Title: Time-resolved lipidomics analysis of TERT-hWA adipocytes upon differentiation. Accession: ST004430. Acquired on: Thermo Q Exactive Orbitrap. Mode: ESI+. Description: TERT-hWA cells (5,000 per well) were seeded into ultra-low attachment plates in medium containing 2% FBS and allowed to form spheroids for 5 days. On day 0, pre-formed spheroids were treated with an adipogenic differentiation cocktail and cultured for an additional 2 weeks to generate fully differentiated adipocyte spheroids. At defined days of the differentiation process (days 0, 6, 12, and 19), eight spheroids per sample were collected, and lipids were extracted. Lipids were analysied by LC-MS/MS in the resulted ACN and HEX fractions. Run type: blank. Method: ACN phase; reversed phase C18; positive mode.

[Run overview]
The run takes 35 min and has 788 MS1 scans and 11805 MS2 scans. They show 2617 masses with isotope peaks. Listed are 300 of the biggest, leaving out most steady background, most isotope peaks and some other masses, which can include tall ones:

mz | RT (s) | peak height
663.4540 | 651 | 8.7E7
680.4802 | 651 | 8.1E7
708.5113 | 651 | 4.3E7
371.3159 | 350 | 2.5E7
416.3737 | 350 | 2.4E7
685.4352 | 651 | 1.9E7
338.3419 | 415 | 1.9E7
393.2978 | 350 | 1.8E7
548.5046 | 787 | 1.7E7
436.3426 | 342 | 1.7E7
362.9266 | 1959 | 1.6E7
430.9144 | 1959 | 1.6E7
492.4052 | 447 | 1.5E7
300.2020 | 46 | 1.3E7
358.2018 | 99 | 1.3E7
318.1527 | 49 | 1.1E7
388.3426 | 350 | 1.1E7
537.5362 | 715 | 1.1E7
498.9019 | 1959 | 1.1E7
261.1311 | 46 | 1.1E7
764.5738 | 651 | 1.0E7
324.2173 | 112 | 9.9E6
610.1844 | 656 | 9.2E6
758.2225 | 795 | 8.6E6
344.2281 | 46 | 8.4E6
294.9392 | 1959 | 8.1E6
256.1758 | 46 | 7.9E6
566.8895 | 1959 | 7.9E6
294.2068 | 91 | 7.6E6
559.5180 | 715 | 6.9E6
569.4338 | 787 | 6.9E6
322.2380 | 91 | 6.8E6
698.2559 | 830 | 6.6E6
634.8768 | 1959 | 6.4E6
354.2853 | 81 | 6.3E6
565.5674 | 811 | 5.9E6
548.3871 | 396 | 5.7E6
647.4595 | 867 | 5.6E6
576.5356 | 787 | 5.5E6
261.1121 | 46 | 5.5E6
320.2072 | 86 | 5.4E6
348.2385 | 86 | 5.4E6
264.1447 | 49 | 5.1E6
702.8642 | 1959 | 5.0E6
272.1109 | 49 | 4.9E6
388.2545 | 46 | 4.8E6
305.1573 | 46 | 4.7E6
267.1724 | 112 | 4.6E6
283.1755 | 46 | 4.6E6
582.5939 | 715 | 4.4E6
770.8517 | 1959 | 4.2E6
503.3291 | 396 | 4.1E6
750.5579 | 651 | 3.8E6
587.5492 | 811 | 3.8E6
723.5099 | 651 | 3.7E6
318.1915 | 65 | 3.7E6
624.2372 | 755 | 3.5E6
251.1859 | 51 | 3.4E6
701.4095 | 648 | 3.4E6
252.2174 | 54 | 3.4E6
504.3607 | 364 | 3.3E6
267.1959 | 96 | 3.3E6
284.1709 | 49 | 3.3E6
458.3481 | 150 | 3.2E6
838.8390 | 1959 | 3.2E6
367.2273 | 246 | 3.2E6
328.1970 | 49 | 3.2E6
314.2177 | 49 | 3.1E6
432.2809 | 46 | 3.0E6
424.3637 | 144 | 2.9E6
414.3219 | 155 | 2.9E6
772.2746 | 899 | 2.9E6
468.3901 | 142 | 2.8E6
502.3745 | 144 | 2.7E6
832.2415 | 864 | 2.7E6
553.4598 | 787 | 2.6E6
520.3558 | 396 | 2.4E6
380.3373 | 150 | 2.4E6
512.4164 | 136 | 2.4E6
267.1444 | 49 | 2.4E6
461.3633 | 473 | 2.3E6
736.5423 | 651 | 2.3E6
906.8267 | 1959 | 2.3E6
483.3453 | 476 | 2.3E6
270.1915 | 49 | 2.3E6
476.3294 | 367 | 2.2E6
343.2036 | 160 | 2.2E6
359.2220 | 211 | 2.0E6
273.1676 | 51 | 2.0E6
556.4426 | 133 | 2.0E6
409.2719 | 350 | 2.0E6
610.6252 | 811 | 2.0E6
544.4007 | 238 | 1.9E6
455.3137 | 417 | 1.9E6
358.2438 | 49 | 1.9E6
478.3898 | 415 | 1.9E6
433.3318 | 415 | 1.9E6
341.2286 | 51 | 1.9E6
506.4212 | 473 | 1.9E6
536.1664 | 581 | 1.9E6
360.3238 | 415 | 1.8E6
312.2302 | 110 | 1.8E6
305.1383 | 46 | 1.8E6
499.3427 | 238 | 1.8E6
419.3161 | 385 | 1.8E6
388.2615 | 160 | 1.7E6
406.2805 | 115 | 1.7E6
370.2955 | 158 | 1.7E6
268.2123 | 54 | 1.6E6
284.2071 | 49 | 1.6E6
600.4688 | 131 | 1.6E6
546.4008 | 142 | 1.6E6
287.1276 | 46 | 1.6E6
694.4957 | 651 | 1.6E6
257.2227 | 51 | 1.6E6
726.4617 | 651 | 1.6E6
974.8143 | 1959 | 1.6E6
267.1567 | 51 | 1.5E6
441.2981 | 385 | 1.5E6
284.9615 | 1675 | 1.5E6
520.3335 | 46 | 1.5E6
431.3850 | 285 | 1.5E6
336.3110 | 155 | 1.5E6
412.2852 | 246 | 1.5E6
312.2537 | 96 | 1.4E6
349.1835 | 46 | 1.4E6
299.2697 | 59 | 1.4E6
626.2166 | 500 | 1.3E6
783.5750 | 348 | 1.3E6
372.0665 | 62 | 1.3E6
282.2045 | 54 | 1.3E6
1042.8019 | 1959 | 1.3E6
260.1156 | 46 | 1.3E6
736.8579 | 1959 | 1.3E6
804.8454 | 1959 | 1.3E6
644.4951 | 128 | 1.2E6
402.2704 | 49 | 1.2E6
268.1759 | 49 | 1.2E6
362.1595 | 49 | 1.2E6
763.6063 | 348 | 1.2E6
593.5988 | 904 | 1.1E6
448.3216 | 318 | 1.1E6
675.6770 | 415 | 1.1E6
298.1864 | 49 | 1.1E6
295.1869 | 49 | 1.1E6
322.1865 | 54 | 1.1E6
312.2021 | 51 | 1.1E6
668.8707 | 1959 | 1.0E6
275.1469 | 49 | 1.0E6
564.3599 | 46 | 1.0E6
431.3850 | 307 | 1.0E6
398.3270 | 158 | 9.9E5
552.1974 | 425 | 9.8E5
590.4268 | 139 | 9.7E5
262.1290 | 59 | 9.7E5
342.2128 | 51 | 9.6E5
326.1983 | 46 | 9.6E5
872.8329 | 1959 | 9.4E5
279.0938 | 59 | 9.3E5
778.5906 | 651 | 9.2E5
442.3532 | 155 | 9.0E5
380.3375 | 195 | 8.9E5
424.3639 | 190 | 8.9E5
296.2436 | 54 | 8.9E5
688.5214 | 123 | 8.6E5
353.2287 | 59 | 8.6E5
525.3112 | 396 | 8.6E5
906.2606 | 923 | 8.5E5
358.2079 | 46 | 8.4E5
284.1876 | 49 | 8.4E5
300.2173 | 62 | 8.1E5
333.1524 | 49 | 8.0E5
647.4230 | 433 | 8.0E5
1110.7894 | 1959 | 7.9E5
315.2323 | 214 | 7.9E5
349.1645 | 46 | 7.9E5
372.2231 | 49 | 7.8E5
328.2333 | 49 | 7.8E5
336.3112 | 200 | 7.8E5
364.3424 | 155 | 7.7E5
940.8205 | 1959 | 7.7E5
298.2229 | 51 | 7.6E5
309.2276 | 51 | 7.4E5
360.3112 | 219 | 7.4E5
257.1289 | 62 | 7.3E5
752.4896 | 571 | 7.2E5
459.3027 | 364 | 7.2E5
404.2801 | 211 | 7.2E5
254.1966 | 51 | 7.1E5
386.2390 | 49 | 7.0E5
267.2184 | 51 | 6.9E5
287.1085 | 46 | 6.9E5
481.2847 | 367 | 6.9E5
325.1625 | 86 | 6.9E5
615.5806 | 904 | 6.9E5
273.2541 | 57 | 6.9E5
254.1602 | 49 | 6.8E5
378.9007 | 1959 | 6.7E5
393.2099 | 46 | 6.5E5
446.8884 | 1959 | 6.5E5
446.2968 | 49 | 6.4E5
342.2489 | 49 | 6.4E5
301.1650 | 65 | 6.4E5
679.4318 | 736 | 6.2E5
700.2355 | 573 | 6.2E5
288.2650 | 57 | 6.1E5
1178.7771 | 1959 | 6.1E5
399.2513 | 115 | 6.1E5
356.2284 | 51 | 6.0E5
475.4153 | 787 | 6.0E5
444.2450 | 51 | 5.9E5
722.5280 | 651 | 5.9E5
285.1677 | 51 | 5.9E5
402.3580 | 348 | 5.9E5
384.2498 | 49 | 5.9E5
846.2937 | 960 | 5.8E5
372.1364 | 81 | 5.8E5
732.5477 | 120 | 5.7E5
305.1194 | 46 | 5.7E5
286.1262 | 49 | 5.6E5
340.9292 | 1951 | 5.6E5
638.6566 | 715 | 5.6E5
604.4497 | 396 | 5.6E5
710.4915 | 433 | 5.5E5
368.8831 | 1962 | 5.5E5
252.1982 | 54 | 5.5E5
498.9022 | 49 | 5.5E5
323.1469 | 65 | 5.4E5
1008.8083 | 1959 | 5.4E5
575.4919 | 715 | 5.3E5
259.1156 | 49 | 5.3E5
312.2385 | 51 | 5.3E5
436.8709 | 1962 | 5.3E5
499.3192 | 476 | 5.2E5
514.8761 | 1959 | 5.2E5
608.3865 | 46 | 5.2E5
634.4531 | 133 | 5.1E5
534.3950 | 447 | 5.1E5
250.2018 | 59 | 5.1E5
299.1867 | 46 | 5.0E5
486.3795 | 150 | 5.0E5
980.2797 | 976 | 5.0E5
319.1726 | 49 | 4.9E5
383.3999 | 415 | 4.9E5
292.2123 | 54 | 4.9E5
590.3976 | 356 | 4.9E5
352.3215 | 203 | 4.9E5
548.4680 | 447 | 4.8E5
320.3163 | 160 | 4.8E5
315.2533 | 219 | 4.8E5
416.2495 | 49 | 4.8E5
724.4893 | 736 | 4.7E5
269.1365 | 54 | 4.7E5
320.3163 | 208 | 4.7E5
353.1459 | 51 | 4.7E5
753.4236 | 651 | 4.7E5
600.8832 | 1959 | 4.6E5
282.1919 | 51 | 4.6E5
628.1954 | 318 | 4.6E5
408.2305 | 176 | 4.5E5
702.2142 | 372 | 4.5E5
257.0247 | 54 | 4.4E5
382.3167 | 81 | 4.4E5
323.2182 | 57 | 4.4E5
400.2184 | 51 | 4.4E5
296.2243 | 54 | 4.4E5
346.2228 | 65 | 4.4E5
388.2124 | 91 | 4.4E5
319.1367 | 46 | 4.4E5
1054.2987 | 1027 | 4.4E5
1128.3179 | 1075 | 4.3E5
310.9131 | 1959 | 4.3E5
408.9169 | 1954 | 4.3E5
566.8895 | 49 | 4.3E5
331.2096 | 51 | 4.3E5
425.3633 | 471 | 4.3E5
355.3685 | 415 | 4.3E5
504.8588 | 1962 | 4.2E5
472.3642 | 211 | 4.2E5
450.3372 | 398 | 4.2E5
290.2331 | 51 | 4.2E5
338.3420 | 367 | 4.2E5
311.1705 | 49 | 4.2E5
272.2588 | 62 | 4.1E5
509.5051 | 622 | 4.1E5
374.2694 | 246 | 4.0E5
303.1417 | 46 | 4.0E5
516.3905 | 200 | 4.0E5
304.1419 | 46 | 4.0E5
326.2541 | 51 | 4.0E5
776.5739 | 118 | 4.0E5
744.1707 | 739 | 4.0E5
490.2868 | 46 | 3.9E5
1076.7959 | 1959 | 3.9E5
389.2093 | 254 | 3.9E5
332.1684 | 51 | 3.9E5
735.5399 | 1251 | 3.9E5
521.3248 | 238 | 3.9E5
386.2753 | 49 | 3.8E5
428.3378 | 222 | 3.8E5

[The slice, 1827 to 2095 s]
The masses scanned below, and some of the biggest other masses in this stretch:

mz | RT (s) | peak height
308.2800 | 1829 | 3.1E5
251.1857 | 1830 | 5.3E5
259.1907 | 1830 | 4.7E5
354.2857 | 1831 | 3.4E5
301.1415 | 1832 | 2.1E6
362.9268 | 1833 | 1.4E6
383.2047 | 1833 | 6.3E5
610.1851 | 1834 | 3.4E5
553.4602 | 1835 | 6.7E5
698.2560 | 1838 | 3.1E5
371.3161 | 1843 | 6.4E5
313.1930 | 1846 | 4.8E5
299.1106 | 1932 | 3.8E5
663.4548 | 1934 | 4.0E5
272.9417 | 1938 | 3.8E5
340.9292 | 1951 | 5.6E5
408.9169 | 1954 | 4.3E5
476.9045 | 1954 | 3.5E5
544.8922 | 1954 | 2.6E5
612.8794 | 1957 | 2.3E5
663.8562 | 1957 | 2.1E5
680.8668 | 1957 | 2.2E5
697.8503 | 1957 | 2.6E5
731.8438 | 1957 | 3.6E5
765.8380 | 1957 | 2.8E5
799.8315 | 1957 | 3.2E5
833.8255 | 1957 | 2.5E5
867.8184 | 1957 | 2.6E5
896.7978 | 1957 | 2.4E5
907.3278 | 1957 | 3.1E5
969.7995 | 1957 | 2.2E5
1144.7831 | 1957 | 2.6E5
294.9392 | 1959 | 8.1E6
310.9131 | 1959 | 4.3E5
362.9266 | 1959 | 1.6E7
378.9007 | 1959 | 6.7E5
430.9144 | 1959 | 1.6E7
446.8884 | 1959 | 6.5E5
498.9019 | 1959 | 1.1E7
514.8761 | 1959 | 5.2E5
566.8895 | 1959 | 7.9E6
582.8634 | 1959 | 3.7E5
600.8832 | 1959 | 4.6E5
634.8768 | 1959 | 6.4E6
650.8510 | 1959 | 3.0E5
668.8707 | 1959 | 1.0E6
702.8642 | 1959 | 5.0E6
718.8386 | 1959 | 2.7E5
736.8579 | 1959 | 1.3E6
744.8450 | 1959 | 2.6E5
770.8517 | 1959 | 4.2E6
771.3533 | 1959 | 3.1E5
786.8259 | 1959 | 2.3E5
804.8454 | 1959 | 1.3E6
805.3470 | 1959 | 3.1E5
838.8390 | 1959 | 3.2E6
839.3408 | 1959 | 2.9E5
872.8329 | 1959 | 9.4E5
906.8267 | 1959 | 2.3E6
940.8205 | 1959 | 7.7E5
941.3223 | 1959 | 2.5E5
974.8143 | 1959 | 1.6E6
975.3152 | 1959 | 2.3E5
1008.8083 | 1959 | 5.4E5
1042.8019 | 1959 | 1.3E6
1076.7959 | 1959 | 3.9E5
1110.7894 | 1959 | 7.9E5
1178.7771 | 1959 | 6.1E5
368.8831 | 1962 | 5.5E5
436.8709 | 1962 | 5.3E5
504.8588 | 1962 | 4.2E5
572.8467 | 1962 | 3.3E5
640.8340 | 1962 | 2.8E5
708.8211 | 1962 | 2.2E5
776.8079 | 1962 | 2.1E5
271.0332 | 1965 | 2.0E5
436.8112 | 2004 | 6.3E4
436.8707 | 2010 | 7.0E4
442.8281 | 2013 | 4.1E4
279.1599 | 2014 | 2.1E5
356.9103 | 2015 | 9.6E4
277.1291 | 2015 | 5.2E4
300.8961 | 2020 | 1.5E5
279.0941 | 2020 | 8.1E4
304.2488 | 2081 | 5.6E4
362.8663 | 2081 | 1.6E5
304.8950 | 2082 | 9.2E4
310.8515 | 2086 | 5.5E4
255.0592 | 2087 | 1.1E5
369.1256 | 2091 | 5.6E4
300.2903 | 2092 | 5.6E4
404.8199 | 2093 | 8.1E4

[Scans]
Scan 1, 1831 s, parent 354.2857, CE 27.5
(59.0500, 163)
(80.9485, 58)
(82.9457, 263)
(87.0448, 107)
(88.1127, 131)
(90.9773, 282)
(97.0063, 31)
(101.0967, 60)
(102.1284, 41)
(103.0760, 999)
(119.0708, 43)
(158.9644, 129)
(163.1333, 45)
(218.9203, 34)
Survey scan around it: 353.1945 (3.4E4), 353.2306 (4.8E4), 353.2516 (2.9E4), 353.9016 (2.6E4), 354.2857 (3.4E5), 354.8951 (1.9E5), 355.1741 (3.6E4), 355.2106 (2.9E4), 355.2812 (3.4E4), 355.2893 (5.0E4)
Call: [M+NH4]+ of C17H36O6; best candidate, uncertain: CCCCOCCOCCOCOCCOCCOCCCC. Estimated probability 0.61.
Candidates for C17H36O6 [M+NH4]+, with the chance of each:
CCCCOCCOCCOCOCCOCCOCCCC, p=61%
something else, p=39%
Peak formulas, by exact mass:
59.0500 C3H7O+
87.0448 C4H7O2+
101.0967 C6H13O+
103.0760 C5H11O2+
119.0708 C5H11O3+
163.1333 C8H19O3+

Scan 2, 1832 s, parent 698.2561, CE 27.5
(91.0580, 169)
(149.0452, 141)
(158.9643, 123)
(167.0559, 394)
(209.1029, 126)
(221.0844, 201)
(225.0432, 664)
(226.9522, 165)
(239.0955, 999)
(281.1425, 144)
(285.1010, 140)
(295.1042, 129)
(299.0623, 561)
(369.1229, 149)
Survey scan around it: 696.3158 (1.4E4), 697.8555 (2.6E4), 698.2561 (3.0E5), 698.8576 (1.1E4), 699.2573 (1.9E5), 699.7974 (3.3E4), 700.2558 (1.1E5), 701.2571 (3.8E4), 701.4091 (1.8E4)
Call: Reads as siloxane background ion. Estimated probability 0.95.

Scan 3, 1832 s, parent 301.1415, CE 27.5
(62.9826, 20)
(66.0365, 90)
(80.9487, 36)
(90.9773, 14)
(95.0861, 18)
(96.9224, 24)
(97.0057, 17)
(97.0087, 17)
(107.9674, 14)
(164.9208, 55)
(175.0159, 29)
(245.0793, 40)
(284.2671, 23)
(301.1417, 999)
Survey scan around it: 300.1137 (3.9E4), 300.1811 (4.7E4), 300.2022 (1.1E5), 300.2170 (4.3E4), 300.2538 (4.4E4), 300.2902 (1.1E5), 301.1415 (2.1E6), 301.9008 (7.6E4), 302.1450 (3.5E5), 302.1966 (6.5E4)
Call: Ion formula probably C16H22NaO4+.

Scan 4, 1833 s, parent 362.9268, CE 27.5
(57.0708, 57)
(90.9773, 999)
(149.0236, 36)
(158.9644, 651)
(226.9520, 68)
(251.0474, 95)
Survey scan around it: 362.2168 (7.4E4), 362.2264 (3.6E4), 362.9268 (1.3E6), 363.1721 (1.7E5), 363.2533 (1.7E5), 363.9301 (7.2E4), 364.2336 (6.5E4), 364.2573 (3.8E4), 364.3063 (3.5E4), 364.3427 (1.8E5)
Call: Reads as salt cluster ion. Estimated probability 0.94.

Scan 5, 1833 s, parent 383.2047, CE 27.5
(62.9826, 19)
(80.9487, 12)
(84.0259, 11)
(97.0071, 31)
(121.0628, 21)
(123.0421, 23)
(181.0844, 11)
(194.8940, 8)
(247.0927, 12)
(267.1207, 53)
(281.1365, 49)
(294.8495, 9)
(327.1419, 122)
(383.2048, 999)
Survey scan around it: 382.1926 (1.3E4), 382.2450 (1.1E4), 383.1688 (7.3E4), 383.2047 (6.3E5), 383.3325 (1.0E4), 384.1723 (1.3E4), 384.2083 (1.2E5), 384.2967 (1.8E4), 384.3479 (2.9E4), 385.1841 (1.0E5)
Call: [M+Na]+ of C18H32O7, probably Tributyl citrate, CCCCOC(=O)CC(O)(CC(=O)OCCCC)C(=O)OCCCC. Estimated probability 0.85. Class: Carboxylic acids and derivatives.
Candidates for C18H32O7 [M+Na]+, with the chance of each:
Tributyl citrate, CCCCOC(=O)CC(O)(CC(=O)OCCCC)C(=O)OCCCC, p=85%
tris(2-methylpropyl) 2-hydroxypropane-1,2,3-tricarboxylate, CC(C)COC(=O)CC(O)(CC(=O)OCC(C)C)C(=O)OCC(C)C, p=5%
something else, p=10%
Peak formulas, by exact mass:
121.0628 C6H10NaO+
123.0421 C5H8NaO2+
181.0844 C8H14NaO3+
267.1207 C12H20NaO5+
281.1365 C13H22NaO5+
327.1419 C14H24NaO7+ (loss of C4H8)
383.2048 C18H32NaO7+ (precursor)

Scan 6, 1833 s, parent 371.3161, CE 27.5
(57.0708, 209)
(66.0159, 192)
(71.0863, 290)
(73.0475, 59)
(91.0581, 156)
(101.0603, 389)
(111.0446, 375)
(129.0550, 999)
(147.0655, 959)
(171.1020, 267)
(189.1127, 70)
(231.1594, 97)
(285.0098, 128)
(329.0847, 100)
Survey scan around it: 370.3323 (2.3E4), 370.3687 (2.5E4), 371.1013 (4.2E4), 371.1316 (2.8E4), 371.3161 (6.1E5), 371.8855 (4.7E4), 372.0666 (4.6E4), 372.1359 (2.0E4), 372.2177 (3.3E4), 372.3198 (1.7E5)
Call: [M+H]+ of C22H42O4, probably Di(2-ethylhexyl) adipate, CCCCC(CC)COC(=O)CCCCC(=O)OCC(CC)CCCC. Estimated probability 0.85. Class: Fatty Acyls.
Candidates for C22H42O4 [M+H]+, with the chance of each:
Di(2-ethylhexyl) adipate, CCCCC(CC)COC(=O)CCCCC(=O)OCC(CC)CCCC, p=85%
something else, p=15%
Peak formulas, by exact mass:
57.0708 C4H9+ from *CCCC
71.0863 C5H11+
101.0603 C5H9O2+
111.0446 C6H7O2+
129.0550 C6H9O3+
147.0655 C6H11O4+
171.1020 C9H15O3+
189.1127 C9H17O4+
231.1594 C12H23O4+

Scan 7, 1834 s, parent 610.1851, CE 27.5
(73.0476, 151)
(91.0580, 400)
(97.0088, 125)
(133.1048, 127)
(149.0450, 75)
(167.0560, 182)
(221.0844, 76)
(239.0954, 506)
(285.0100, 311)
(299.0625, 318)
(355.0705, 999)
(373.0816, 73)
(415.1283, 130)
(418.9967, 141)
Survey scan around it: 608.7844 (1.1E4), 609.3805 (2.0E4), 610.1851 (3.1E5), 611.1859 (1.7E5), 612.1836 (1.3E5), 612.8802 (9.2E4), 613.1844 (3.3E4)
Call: Reads as siloxane background ion. Estimated probability 0.95.

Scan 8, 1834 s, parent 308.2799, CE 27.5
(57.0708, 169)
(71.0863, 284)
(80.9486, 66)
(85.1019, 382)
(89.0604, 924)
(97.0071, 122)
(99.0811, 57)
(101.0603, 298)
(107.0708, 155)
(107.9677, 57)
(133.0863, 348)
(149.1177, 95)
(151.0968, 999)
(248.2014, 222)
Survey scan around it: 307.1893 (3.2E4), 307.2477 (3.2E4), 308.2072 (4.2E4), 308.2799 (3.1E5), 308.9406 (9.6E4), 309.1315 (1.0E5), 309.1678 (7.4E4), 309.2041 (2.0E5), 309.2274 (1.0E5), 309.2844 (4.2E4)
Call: Tentatively 2-[2-(2-decoxyethoxy)ethoxy]ethanol, CCCCCCCCCCOCCOCCOCCO or a related isomer (C16H34O4, [M+NH4]+). Estimated probability 0.51. Class: Organooxygen compounds.
Candidates for C16H34O4 [M+NH4]+, with the chance of each:
2-[2-(2-decoxyethoxy)ethoxy]ethanol, CCCCCCCCCCOCCOCCOCCO, p=39%
2-[2-(2-decan-2-yloxyethoxy)ethoxy]ethanol, CCCCCCCCC(C)OCCOCCOCCO, p=18%
something else, p=43%
Peak formulas, by exact mass:
57.0708 C4H9+
71.0863 C5H11+
85.1019 C6H13+
99.0811 C6H11O+
101.0603 C5H9O2+
107.0708 C4H11O3+
149.1177 C7H17O3+
151.0968 C6H15O4+

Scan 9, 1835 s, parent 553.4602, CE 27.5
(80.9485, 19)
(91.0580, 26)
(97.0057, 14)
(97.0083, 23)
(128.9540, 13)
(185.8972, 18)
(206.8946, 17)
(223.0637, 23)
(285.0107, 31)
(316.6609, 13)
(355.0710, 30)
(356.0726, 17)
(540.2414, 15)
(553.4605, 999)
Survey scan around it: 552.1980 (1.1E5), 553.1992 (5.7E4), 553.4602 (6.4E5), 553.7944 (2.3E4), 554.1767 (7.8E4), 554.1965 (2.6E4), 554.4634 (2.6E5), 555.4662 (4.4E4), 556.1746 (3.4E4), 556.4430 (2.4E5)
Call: Composition C35H62NaO3+; not identified further. This ion alone may not settle the call.

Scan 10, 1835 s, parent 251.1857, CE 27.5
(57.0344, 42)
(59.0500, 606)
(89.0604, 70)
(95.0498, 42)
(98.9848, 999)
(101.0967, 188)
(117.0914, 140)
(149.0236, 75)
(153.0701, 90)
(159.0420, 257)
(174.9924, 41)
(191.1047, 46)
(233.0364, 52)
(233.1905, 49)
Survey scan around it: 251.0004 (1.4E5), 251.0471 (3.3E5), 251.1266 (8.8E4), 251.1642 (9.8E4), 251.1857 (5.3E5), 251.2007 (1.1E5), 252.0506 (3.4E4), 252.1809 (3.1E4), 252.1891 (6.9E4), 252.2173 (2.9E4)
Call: C12H27O5+; most likely C12H26O5 as [M+H]+. No structure assigned. The spectrum may be mixed.

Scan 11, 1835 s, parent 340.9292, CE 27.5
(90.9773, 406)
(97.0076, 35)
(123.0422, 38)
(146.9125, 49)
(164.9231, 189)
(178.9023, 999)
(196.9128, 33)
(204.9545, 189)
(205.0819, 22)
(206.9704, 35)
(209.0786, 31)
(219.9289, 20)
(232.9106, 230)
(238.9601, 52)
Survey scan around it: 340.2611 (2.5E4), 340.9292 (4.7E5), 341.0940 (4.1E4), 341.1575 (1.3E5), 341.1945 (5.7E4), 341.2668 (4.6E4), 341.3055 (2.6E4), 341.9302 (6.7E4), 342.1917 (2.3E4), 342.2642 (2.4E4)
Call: Reads as inorganic or metal-containing ion. Estimated probability 0.80.

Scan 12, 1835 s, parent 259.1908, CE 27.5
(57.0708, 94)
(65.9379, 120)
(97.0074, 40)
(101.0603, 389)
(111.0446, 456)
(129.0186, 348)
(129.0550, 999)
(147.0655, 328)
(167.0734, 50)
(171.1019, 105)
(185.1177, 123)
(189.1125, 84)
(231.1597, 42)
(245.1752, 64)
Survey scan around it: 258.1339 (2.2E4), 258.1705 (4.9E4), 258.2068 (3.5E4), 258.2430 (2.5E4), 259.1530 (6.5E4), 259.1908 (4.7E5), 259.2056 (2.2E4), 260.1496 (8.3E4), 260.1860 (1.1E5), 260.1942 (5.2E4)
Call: C14H27O4+; most likely C14H26O4 as [M+H]+. No structure assigned. Estimated probability 1.00. Class: Fatty Acyls.
Peak formulas, by exact mass:
57.0708 C4H9+
101.0603 C5H9O2+
111.0446 C6H7O2+
129.0550 C6H9O3+
147.0655 C6H11O4+
171.1019 C9H15O3+ (loss of C5H12O)
185.1177 C10H17O3+ (loss of C4H10O)
189.1125 C9H17O4+ (loss of C5H10)
231.1597 C12H23O4+ (loss of C2H4)
245.1752 C13H25O4+ (loss of CH2)

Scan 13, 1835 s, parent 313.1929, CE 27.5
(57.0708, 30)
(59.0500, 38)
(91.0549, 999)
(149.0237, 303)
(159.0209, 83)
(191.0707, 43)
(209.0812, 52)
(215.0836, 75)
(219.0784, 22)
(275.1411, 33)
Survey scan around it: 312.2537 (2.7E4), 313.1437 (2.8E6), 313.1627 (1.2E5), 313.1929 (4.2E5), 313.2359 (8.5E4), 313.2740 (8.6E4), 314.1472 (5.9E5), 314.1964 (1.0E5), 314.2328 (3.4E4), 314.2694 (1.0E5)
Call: Fragments with one fitting formula: 91.0549 C7H7+. Often a marker: 91.0549 (benzyl or tropylium); isomers are possible. Tentative formulas, best first: C17H30O3P+, score 0.18. The spectrum may be mixed.

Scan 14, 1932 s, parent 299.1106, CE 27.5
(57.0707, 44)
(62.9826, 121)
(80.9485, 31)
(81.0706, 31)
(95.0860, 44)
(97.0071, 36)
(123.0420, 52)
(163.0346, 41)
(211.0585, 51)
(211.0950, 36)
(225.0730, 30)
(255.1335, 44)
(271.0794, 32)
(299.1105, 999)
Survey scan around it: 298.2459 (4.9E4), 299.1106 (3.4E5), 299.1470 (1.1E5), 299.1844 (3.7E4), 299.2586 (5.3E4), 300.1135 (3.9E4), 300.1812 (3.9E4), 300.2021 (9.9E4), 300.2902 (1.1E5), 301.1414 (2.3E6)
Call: Composition C12H20NaO7+; not identified further. Estimated probability 0.99.
Peak formulas, by exact mass:
57.0707 C4H9+
81.0706 C6H9+
95.0860 C7H11+
123.0420 C5H8NaO2+
211.0585 C8H12NaO5+ (loss of C4H8O2)
211.0950 C9H16NaO4+ (loss of C3H4O3)
225.0730 C9H14NaO5+ (loss of C3H6O2)
271.0794 C10H16NaO7+ (loss of C2H4)
299.1105 C12H20NaO7+ (precursor)

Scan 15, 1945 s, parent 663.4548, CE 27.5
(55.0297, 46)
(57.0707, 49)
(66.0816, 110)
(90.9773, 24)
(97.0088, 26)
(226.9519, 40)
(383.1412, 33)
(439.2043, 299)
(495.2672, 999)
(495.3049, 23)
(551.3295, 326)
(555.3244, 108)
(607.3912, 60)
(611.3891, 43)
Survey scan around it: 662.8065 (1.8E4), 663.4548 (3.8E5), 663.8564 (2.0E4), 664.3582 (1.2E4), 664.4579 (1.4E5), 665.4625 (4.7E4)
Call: [M+H]+ of C42H63O4P, probably Tris(2,4-di-tert-butylphenyl)phosphate, CC(C)(C)c1ccc(OP(=O)(Oc2ccc(C(C)(C)C)cc2C(C)(C)C)Oc2ccc(C(C)(C)C)cc2C(C)(C)C)c(C(C)(C)C)c1. Estimated probability 0.77. Class: Organic phosphoric acids and derivatives.
Candidates for C42H63O4P [M+H]+, with the chance of each:
Tris(2,4-di-tert-butylphenyl)phosphate, CC(C)(C)c1ccc(OP(=O)(Oc2ccc(C(C)(C)C)cc2C(C)(C)C)Oc2ccc(C(C)(C)C)cc2C(C)(C)C)c(C(C)(C)C)c1, p=77%
tris(3,5-ditert-butylphenyl) phosphate, CC(C)(C)c1cc(OP(=O)(Oc2cc(C(C)(C)C)cc(C(C)(C)C)c2)Oc2cc(C(C)(C)C)cc(C(C)(C)C)c2)cc(C(C)(C)C)c1, p=4%
something else, p=19%
Peak formulas, by exact mass:
57.0707 C4H9+ from *C(C)(C)C
439.2043 C26H32O4P+
495.2672 C30H40O4P+
551.3295 C34H48O4P+
607.3912 C38H56O4P+ (loss of C4H8)

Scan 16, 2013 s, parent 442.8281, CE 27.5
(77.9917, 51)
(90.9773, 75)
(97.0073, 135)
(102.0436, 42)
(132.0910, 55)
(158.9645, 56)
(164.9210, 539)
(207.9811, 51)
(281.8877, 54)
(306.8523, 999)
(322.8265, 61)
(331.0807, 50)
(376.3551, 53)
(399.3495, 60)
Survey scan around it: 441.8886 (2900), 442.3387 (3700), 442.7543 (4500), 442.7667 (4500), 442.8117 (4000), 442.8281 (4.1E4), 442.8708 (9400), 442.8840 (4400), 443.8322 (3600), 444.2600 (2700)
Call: Reads as inorganic or metal-containing ion. Estimated probability 0.80.

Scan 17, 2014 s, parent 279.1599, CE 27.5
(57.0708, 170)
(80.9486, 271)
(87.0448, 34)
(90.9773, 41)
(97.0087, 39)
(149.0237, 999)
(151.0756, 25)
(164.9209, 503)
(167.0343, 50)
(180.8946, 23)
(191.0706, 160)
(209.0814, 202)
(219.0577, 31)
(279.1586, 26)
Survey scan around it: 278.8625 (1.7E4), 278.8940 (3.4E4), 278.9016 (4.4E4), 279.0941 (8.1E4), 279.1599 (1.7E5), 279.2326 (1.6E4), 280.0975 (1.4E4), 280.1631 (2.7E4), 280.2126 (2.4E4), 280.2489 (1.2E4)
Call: Ion formula probably C16H23O4+. Estimated probability 0.88. Class: Benzene and substituted derivatives. This scan alone may not settle the call. The spectrum may be mixed.
Candidates for C16H22O4 [M+H]+, with the chance of each:
Diisobutyl phthalate, CC(C)COC(=O)c1ccccc1C(=O)OCC(C)C, p=11%
O=C1CCC2(CC1)OOC1(O2)C2CC3CC(C2)CC1C3, p=3%
something else, p=86%
Peak formulas, by exact mass:
57.0708 C4H9+
149.0237 C8H5O3+
167.0343 C8H7O4+
191.0706 C11H11O3+ (loss of C5H12O)
209.0814 C11H13O4+ (loss of C5H10)
279.1586 C16H23O4+ (precursor)

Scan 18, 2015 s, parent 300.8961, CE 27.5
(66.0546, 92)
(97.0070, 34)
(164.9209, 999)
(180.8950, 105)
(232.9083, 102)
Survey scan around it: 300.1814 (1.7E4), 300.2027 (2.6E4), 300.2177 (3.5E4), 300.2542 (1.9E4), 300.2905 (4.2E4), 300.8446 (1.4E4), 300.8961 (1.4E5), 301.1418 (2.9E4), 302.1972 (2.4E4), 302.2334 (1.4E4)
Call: Reads as inorganic or metal-containing ion. Estimated probability 0.80.

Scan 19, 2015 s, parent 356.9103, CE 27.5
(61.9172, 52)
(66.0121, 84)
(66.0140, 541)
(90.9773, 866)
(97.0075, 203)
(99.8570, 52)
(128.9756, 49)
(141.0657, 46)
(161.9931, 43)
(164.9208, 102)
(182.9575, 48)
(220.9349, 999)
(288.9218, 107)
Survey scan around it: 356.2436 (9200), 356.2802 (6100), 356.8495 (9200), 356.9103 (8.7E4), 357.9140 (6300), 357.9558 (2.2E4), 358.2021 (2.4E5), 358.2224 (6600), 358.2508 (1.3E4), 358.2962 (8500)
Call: Reads as inorganic or metal-containing ion. Estimated probability 0.80.

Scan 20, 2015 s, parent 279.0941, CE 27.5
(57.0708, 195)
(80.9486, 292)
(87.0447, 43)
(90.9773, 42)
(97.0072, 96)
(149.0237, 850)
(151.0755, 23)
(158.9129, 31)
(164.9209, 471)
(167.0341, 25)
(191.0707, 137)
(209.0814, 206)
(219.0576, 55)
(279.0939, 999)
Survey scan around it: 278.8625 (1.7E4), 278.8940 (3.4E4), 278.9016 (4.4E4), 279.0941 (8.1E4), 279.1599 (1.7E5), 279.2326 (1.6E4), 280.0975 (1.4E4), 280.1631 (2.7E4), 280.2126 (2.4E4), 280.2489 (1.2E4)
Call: Ion formula probably C18H16OP+. Much of the strong signal is not assigned to this ion. The spectrum may be mixed.

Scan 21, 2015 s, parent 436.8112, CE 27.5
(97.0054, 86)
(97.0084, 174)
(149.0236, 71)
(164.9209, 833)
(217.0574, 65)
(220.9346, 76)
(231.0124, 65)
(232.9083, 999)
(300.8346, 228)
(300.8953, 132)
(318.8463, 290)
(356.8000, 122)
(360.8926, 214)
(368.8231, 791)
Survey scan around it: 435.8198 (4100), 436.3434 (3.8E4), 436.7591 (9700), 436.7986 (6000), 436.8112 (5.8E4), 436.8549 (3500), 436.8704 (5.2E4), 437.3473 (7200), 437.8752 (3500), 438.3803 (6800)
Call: Reads as inorganic or metal-containing ion. Estimated probability 0.80. The spectrum may be mixed.

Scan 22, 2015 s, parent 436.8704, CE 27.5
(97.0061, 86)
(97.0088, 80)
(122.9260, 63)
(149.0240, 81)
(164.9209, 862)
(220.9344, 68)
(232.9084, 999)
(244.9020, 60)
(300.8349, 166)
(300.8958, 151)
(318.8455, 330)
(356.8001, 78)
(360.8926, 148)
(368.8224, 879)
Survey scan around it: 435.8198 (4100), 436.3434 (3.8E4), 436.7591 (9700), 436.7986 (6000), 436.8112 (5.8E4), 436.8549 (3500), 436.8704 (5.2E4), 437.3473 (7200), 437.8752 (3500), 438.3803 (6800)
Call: Reads as inorganic or metal-containing ion. Estimated probability 0.80. The spectrum may be mixed.

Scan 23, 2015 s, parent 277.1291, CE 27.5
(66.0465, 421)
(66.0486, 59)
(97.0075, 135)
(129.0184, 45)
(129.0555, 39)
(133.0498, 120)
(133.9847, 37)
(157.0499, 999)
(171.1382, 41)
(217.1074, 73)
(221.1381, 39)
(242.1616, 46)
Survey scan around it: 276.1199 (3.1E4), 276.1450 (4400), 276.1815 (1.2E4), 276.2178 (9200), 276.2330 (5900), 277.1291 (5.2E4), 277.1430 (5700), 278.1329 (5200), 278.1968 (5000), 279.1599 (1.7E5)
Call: [M+H]+ of C12H20O7; best candidate, uncertain: Triethyl citrate, CCOC(=O)CC(O)(CC(=O)OCC)C(=O)OCC. Estimated probability 0.69.
Candidates for C12H20O7 [M+H]+, with the chance of each:
Triethyl citrate, CCOC(=O)CC(O)(CC(=O)OCC)C(=O)OCC, p=69%
something else, p=31%
Peak formulas, by exact mass:
129.0184 C5H5O4+
133.0498 C5H9O4+
157.0499 C7H9O4+
171.1382 C10H19O2+
217.1074 C10H17O5+ (loss of C2H4O2)

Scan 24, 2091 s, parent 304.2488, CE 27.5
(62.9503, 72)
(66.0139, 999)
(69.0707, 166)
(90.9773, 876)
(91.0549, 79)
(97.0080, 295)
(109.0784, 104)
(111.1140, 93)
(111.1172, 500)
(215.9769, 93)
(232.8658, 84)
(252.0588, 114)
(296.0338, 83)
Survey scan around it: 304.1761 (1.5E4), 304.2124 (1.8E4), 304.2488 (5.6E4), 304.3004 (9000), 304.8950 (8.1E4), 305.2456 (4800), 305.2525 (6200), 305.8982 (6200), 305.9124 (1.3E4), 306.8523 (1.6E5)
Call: Composition C16H34NO4+; not identified further. This scan alone may not settle the call. Much of the strong signal is not assigned to this ion. The spectrum may be mixed.

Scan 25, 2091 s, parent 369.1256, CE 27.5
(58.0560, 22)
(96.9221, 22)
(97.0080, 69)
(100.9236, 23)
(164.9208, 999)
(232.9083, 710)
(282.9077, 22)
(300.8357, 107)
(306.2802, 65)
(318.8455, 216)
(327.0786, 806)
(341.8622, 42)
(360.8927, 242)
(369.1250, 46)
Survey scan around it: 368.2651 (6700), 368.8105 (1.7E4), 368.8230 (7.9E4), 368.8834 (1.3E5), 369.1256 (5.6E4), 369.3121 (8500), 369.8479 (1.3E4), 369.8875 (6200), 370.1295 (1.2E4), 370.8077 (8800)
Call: Composition C21H22O4P+; not identified further. This scan alone may not settle the call. Much of the strong signal is not assigned to this ion. The spectrum may be mixed.

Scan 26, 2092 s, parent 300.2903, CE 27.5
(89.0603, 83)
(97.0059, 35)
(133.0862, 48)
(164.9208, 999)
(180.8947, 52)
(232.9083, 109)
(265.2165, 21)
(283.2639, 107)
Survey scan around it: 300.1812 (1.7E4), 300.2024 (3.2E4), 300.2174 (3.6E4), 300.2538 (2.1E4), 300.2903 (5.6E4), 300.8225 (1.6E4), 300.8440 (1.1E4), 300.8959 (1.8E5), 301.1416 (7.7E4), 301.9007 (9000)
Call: Ion formula probably C18H38NO2+. Much of the strong signal is not assigned to this ion. The spectrum may be mixed.

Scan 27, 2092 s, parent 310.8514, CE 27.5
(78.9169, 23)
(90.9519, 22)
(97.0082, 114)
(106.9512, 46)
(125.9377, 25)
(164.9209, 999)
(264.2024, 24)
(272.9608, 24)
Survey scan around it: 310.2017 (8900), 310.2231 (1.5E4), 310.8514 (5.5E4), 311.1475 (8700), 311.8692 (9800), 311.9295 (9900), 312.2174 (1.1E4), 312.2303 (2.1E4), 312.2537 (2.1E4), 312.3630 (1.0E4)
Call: Reads as inorganic or metal-containing ion. This scan alone may not settle the call. Estimated probability 0.78.

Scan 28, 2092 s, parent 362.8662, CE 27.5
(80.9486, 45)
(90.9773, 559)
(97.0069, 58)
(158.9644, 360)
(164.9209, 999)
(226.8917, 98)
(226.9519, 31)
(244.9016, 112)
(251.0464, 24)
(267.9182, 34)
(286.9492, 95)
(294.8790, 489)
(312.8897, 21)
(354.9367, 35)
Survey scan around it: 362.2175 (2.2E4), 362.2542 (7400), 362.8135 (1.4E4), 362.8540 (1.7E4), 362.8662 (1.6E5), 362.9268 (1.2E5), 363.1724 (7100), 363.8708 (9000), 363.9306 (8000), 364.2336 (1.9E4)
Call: Reads as inorganic or metal-containing ion. Estimated probability 0.80. The spectrum may be mixed.

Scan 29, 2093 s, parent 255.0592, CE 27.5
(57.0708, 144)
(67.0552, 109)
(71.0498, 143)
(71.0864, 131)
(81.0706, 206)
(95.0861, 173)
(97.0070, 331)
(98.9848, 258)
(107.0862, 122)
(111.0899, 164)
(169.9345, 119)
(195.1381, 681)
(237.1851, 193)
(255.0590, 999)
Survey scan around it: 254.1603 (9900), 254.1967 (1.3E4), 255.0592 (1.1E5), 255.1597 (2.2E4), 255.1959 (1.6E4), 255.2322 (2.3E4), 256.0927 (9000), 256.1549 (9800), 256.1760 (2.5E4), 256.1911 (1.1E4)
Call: Not annotated.

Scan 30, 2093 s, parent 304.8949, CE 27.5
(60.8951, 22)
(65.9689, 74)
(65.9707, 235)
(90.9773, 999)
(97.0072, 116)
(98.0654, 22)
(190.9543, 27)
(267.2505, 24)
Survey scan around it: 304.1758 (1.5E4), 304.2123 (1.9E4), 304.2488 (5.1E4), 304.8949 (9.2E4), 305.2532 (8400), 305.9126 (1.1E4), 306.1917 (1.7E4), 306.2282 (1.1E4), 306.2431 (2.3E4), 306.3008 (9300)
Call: Reads as inorganic or metal-containing ion. Estimated probability 0.65.

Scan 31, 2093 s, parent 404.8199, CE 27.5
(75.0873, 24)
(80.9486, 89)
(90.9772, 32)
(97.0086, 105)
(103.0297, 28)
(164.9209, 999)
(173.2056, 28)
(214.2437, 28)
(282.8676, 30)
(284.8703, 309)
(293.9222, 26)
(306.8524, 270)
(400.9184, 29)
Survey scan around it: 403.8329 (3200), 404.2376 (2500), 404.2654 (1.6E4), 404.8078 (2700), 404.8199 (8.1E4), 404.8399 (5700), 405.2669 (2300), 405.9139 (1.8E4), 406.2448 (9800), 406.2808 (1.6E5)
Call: Reads as inorganic or metal-containing ion. Estimated probability 0.80.

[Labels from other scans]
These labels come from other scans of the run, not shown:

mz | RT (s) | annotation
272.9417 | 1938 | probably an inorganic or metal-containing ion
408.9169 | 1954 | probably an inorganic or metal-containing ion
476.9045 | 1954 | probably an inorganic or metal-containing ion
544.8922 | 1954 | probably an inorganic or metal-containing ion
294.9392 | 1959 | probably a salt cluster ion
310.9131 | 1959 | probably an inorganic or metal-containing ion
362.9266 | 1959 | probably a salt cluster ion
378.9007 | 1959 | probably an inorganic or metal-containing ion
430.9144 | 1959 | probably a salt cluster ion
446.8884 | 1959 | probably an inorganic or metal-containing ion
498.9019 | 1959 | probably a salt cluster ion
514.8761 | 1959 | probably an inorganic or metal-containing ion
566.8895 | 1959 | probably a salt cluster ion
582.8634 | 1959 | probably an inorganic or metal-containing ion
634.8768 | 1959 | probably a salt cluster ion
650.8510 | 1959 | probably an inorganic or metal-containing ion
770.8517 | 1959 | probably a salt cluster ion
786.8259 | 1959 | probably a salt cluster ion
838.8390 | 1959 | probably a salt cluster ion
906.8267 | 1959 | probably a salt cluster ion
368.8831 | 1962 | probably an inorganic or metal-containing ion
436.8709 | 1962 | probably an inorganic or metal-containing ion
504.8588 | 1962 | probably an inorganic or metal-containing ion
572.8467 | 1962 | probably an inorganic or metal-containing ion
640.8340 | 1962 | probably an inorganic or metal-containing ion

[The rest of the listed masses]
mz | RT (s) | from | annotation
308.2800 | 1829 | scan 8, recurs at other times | tentatively 2-[2-(2-decoxyethoxy)ethoxy]ethanol or an isomer, C16H34O4 [M+NH4]+, usually a lab contaminant (perhaps background, or a peak's tail)
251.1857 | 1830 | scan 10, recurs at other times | probably C12H26O5 [M+H]+ (the spectrum may be mixed) (perhaps background, or a peak's tail)
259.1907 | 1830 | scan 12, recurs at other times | probably C14H26O4 [M+H]+ (perhaps background, or a peak's tail)
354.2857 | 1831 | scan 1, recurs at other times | tentatively CCCCOCCOCCOCOCCOCCOCCCC, C17H36O6 [M+NH4]+, usually a lab contaminant (perhaps background, or a peak's tail)
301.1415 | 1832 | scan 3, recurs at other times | tentatively C16H22NaO4+ (perhaps background, or a peak's tail)
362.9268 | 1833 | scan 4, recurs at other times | probably a salt cluster ion (perhaps background, or a peak's tail)
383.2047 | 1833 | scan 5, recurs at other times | likely Tributyl citrate, C18H32O7 [M+Na]+, usually a lab contaminant (perhaps background, or a peak's tail)
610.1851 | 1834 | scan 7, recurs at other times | probably a siloxane background ion (perhaps background, or a peak's tail)
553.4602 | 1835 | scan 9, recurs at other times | probably C35H62NaO3+ (perhaps background, or a peak's tail)
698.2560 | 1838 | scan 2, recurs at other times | probably a siloxane background ion (perhaps background, or a peak's tail)
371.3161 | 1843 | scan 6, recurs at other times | likely Di(2-ethylhexyl) adipate, C22H42O4 [M+H]+, usually a lab contaminant (perhaps background, or a peak's tail)
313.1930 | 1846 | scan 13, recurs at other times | unlabelled (perhaps background, or a peak's tail)
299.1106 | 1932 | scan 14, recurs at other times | C12H20NaO7+ (perhaps background, or a peak's tail)
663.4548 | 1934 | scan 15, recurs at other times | likely Tris(2,4-di-tert-butylphenyl)phosphate, C42H63O4P [M+H]+, usually a lab contaminant (perhaps background, or a peak's tail)
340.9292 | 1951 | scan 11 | probably an inorganic or metal-containing ion
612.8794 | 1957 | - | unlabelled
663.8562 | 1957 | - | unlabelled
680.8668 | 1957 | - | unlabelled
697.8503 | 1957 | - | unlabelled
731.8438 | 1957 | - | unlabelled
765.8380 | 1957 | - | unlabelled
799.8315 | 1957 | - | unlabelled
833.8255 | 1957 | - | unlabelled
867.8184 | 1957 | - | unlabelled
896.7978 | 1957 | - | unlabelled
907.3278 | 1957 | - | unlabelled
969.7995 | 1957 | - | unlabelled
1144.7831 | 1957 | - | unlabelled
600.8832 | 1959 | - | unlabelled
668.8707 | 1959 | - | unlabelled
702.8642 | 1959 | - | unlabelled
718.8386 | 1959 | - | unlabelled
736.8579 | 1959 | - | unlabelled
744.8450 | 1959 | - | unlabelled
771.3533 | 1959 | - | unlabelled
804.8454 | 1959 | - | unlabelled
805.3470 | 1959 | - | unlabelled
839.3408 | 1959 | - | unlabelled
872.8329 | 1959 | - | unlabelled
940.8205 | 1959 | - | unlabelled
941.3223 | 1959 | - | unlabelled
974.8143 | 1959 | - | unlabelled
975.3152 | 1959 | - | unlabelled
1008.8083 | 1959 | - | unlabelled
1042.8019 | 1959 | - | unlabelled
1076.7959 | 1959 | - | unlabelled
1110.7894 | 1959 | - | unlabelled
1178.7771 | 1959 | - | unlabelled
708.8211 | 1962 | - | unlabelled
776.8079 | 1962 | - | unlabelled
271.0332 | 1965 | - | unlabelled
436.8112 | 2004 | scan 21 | probably an inorganic or metal-containing ion
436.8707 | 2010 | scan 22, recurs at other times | probably an inorganic or metal-containing ion (perhaps background, or a peak's tail)
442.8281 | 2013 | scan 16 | probably an inorganic or metal-containing ion
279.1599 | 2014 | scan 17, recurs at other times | tentatively C16H23O4+ (the spectrum may be mixed) (perhaps background, or a peak's tail)
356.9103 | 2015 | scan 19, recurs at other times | probably an inorganic or metal-containing ion (perhaps background, or a peak's tail)
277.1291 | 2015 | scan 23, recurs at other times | tentatively Triethyl citrate, C12H20O7 [M+H]+, usually a lab contaminant (perhaps background, or a peak's tail)
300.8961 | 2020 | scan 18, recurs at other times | probably an inorganic or metal-containing ion (perhaps background, or a peak's tail)
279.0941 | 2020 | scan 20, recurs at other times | tentatively C18H16OP+ (the spectrum may be mixed) (perhaps background, or a peak's tail)
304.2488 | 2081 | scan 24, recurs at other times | probably C16H34NO4+ (the spectrum may be mixed) (perhaps background, or a peak's tail)
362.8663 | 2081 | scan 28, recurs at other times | probably an inorganic or metal-containing ion (perhaps background, or a peak's tail)
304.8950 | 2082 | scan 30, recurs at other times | probably an inorganic or metal-containing ion (perhaps background, or a peak's tail)
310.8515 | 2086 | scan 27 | probably an inorganic or metal-containing ion
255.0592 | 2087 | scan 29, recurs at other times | unlabelled (perhaps background, or a peak's tail)
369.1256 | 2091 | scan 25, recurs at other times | probably C21H22O4P+ (the spectrum may be mixed) (perhaps background, or a peak's tail)
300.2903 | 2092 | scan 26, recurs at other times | tentatively C18H38NO2+ (the spectrum may be mixed) (perhaps background, or a peak's tail)
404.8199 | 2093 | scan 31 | probably an inorganic or metal-containing ion